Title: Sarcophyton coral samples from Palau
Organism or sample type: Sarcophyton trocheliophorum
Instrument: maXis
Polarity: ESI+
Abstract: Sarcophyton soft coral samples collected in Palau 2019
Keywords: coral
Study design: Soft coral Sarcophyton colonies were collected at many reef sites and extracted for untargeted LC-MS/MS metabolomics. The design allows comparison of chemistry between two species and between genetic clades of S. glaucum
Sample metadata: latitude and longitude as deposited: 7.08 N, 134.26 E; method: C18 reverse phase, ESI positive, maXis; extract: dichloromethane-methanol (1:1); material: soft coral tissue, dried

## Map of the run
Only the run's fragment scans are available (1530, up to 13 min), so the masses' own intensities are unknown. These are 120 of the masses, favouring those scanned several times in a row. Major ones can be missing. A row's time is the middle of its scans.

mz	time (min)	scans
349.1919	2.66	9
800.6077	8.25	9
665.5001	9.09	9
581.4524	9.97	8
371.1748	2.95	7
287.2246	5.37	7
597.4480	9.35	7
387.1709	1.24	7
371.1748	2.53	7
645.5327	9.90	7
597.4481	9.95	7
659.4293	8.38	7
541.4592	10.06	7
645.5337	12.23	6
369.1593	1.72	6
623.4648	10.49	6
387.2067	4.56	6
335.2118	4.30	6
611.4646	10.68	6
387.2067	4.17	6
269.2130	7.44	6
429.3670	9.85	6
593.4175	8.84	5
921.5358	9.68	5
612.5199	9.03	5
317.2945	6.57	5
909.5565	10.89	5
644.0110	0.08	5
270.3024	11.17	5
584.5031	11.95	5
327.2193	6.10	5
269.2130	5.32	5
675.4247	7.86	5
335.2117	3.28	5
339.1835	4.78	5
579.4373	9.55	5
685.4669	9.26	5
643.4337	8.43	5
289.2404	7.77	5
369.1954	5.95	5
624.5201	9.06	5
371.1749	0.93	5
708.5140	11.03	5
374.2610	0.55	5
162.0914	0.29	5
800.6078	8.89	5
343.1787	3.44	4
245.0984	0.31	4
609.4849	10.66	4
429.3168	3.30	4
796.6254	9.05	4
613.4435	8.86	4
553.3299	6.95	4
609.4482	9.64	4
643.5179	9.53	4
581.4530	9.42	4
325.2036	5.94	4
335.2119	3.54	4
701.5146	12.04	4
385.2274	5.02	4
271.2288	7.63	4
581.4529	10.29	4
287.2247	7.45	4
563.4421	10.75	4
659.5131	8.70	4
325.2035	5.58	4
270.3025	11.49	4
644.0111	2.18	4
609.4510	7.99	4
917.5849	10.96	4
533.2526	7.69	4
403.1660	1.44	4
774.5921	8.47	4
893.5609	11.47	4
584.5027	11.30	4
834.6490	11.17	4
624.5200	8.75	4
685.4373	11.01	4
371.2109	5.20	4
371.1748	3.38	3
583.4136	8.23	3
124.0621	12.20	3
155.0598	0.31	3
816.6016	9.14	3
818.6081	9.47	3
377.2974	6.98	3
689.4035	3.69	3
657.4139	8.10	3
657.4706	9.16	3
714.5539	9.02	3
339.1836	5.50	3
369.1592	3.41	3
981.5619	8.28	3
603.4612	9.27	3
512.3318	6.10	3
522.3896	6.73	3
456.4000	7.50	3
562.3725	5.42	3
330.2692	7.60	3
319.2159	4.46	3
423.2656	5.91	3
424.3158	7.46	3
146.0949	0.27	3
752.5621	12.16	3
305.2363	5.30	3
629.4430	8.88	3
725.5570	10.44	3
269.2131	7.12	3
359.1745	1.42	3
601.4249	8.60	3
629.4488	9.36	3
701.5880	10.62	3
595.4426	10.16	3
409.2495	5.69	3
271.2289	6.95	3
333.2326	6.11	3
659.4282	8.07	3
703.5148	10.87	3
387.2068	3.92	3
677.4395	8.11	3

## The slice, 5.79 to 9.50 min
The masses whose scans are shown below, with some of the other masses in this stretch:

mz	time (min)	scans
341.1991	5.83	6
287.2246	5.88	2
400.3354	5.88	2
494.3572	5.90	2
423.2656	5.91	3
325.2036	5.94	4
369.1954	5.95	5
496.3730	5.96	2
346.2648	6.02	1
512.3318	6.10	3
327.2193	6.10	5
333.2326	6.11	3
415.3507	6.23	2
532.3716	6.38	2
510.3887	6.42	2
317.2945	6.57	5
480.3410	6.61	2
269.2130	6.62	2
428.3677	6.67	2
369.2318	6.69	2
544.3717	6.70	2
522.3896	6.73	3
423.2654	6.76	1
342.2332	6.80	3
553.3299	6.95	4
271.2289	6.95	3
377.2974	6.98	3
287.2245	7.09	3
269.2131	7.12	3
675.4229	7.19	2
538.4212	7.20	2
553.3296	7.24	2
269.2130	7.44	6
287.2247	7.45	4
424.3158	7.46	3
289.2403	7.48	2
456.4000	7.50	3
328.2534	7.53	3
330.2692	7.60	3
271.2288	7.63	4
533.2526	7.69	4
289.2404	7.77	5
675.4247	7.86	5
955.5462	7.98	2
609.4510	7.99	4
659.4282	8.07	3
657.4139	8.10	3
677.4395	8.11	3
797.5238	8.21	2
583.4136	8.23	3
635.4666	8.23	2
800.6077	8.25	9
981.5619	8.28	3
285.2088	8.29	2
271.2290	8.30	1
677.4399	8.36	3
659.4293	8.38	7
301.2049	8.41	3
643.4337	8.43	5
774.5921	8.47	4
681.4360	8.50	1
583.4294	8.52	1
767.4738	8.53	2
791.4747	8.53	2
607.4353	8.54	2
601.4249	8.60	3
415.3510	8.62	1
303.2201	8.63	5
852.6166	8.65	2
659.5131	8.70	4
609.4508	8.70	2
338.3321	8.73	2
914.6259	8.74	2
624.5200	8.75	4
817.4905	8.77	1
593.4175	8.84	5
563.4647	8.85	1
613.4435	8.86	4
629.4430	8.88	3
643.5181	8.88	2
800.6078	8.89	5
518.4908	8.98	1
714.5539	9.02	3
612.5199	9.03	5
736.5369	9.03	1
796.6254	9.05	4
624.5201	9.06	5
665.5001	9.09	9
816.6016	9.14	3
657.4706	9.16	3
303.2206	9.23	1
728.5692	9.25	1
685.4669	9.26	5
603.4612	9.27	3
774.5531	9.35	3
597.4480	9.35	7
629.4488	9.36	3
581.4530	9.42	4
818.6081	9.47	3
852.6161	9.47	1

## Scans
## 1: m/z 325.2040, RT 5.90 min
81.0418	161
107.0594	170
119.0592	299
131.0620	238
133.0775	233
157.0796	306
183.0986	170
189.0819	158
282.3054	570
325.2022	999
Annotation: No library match. Formula: undetermined.

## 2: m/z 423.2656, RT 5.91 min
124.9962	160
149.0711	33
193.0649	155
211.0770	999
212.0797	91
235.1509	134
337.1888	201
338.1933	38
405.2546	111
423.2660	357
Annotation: Best ion formula, uncertain: C26H35N2O3+. A better scan would help confirm this.

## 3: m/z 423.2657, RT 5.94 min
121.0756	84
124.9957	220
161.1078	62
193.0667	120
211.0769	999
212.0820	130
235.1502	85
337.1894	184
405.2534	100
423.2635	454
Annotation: Best ion formula, uncertain: C26H35N2O3+. A better scan would help confirm this.

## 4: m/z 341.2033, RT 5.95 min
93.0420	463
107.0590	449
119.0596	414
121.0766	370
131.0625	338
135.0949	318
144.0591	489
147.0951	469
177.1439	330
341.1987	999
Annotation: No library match. Formula: undetermined.

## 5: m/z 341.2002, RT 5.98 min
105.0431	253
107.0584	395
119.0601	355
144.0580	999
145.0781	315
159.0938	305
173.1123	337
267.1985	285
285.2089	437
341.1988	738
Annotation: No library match. Formula: undetermined. Losses from the precursor: C2H2O3 to 267.1985. Fragments with one fitting formula: 119.0601 C7H7N2+.

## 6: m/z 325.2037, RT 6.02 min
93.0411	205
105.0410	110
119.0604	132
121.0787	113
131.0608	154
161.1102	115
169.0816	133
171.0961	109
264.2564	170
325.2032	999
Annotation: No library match. Formula: undetermined. Fragments with one fitting formula: 119.0604 C7H7N2+.

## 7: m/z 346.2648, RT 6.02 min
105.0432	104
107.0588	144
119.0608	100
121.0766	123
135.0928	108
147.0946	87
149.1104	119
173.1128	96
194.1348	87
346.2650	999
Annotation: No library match. Formula: undetermined. Fragments with one fitting formula: 119.0608 C7H7N2+.

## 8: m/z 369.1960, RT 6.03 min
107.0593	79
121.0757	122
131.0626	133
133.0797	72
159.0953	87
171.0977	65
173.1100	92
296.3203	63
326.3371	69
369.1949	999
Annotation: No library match. Formula: undetermined.

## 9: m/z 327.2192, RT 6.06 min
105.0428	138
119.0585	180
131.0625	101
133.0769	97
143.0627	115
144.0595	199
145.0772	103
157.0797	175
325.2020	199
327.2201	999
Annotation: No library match. Formula: undetermined.

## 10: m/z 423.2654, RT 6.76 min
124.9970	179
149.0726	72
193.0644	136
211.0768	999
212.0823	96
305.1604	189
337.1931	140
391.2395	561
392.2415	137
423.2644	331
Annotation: Best ion formula, uncertain: C26H35N2O3+.

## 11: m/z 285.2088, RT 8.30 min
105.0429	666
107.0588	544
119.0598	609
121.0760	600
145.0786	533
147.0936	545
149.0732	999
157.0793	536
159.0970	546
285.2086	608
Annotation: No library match. Formula: undetermined.

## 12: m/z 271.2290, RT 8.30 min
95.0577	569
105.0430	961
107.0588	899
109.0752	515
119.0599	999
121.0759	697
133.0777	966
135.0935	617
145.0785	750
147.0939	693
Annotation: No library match. Formula: undetermined.

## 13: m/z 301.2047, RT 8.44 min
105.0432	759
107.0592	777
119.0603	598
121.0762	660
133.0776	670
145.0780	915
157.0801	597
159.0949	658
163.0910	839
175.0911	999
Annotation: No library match. Formula: undetermined.

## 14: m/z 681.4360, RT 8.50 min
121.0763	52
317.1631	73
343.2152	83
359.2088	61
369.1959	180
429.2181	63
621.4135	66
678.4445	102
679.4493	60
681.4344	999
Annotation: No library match. Formula: undetermined. Losses from the precursor: C2H4O2 to 621.4135.

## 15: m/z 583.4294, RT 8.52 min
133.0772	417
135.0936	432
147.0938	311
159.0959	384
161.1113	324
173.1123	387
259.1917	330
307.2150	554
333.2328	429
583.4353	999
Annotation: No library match. Formula: undetermined.

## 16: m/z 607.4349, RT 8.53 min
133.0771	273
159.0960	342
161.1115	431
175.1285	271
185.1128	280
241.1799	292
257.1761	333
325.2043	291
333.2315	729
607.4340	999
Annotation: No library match. Formula: undetermined.

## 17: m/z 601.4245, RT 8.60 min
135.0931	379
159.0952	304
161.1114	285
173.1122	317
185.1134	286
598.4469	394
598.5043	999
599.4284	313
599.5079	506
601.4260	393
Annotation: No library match. Formula: undetermined.

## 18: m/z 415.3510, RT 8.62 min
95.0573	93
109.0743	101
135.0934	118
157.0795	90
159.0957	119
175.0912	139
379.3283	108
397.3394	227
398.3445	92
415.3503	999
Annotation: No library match. Formula: undetermined. Losses from the precursor: H2O to 397.3394, 2 H2O to 379.3283.

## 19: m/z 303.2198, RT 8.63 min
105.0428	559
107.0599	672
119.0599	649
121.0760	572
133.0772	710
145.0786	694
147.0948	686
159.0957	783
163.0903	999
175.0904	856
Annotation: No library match. Formula: undetermined.

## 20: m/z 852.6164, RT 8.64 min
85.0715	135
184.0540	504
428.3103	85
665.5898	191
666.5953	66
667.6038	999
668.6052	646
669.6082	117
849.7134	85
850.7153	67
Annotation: Best ion formula, uncertain: C48H87NO9P+.

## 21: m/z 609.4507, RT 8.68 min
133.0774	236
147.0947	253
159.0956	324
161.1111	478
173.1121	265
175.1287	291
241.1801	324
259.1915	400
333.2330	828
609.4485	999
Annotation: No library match. Formula: undetermined.

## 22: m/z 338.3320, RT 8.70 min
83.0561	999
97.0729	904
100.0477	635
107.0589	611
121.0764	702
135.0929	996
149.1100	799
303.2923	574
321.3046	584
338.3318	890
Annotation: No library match. Formula: undetermined. Losses from the precursor: NH3 to 321.3046.

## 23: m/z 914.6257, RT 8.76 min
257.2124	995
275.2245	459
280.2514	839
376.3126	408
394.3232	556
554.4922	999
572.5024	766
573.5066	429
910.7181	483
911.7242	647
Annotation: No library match. Formula: undetermined.

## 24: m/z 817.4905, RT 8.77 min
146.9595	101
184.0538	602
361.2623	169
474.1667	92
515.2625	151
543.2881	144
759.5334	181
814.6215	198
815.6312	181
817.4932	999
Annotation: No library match. Formula: undetermined.

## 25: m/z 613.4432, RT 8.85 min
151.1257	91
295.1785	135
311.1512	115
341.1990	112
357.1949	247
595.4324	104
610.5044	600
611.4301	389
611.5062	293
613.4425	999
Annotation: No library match. Formula: undetermined. Losses from the precursor: H2O to 595.4324.

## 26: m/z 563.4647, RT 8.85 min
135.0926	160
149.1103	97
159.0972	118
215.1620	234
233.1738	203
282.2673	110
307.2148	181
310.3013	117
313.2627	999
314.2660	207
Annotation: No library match. Formula: undetermined.

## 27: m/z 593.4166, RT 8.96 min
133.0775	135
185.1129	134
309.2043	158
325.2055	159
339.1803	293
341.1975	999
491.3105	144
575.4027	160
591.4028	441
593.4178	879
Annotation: Best ion formula, uncertain: C33H57N2O7+.

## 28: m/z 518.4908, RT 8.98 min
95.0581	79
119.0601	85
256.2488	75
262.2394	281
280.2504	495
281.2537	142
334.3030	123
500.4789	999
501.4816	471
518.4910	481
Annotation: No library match. Formula: undetermined. Losses from the precursor: H2O to 500.4789. Fragments with one fitting formula: 119.0601 C7H7N2+.

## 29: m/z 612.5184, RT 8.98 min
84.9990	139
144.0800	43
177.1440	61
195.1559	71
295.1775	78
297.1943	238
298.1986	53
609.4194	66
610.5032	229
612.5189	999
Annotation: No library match. Formula: undetermined.

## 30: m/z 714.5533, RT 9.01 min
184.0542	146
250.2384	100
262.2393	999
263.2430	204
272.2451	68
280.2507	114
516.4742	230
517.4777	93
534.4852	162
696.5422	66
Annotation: Best ion formula, uncertain: C40H76NO9+. A better scan would help confirm this.

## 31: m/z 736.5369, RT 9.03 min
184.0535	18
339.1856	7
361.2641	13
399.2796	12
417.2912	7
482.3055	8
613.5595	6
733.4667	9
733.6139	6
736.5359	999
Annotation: Best ion formula, uncertain: C40H75NNaO9+. Another ion of the same compound would help confirm this.

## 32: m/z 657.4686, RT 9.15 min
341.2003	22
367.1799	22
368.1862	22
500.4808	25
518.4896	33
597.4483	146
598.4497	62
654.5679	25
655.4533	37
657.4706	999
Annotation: Best ion formula, uncertain: C38H66NaO7+.

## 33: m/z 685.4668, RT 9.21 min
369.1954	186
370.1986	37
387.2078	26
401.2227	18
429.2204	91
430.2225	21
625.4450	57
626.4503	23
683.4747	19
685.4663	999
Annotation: Best ion formula, uncertain: C39H66NaO8+. A better scan would help confirm this.

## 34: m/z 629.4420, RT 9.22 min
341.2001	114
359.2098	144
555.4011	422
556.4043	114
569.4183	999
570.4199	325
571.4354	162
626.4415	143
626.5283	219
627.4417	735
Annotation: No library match. Formula: undetermined. Losses from the precursor: C2H4O2 to 569.4183.

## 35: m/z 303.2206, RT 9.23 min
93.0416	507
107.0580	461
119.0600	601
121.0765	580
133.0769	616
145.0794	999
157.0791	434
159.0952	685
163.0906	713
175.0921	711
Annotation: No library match. Formula: undetermined.

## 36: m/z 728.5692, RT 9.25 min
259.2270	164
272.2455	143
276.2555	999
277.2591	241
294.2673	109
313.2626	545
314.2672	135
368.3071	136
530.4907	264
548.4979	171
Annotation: Best ion formula, uncertain: C41H78NO9+.

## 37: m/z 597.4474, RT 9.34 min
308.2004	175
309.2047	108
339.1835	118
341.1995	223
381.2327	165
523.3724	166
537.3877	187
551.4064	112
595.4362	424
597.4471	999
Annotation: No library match. Formula: undetermined.

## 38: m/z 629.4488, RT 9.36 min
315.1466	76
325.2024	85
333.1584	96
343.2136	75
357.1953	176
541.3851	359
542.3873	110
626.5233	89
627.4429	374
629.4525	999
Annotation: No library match. Formula: undetermined.

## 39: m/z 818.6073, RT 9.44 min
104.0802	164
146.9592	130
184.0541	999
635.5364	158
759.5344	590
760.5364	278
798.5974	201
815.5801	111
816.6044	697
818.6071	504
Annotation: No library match. Formula: undetermined. Losses from the precursor: HF to 798.5974, C3H9N to 759.5344.

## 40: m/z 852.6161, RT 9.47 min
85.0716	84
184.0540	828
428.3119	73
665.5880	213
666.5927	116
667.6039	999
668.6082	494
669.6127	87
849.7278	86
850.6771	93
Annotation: Best ion formula, uncertain: C48H87NO9P+. Confidence 0.52.
Fragment ions:
665.5880: C45H77O3+
666.5927: C41H81NO3P+
667.6039: C45H79O3+

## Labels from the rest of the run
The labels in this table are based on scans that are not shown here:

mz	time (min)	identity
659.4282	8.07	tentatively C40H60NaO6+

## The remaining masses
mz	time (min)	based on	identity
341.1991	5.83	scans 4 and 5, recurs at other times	unlabelled (perhaps background, or a peak's tail)
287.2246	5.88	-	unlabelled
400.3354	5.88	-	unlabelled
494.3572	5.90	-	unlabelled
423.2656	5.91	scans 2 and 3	tentatively C26H35N2O3+
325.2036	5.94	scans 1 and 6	unlabelled
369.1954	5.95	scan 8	unlabelled
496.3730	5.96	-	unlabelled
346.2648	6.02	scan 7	unlabelled
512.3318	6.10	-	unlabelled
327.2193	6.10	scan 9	unlabelled
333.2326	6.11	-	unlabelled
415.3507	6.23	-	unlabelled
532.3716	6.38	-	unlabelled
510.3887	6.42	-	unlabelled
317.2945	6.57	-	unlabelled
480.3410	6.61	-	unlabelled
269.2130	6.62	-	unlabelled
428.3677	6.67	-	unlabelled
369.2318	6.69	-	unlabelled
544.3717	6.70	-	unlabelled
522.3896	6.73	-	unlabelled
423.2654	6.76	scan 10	tentatively C26H35N2O3+
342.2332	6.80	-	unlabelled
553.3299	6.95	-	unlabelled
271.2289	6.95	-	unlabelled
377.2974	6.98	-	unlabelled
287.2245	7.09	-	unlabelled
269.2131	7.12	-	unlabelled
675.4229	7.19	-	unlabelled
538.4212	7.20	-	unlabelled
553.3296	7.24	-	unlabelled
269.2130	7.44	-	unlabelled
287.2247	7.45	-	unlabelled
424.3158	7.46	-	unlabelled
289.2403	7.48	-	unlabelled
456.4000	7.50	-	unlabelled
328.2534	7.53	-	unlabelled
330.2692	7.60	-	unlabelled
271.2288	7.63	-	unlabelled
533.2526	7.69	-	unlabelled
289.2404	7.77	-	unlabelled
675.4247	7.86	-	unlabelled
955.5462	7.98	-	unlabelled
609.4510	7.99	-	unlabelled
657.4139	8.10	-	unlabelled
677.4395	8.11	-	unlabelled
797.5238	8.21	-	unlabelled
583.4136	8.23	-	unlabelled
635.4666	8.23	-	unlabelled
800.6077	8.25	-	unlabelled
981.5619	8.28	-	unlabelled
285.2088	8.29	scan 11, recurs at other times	unlabelled (perhaps background, or a peak's tail)
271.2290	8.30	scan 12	unlabelled
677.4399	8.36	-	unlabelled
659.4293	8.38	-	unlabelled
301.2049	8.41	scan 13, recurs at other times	unlabelled (perhaps background, or a peak's tail)
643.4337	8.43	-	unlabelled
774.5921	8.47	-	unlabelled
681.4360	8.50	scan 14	unlabelled
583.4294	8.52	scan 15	unlabelled
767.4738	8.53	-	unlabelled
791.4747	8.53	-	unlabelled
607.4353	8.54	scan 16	unlabelled
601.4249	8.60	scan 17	unlabelled
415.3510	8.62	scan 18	unlabelled
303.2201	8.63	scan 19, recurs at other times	unlabelled (perhaps background, or a peak's tail)
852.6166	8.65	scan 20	tentatively C48H87NO9P+
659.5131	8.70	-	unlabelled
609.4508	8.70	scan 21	unlabelled
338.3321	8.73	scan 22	unlabelled
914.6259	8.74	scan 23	unlabelled
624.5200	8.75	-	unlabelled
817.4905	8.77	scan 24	unlabelled
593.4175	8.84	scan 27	tentatively C33H57N2O7+
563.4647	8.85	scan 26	unlabelled
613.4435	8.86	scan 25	unlabelled
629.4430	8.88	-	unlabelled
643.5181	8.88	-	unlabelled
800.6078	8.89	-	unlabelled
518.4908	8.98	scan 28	unlabelled
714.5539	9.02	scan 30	tentatively C40H76NO9+
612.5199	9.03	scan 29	unlabelled
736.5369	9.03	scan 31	tentatively C40H75NNaO9+
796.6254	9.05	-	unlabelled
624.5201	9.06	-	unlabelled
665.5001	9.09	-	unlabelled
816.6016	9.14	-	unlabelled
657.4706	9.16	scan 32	tentatively C38H66NaO7+
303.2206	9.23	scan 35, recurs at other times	unlabelled (perhaps background, or a peak's tail)
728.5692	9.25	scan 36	tentatively C41H78NO9+
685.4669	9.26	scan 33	tentatively C39H66NaO8+
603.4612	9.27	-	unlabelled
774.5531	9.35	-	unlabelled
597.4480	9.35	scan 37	unlabelled
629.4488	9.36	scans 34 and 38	unlabelled
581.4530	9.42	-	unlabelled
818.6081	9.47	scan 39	unlabelled
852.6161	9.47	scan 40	tentatively C48H87NO9P+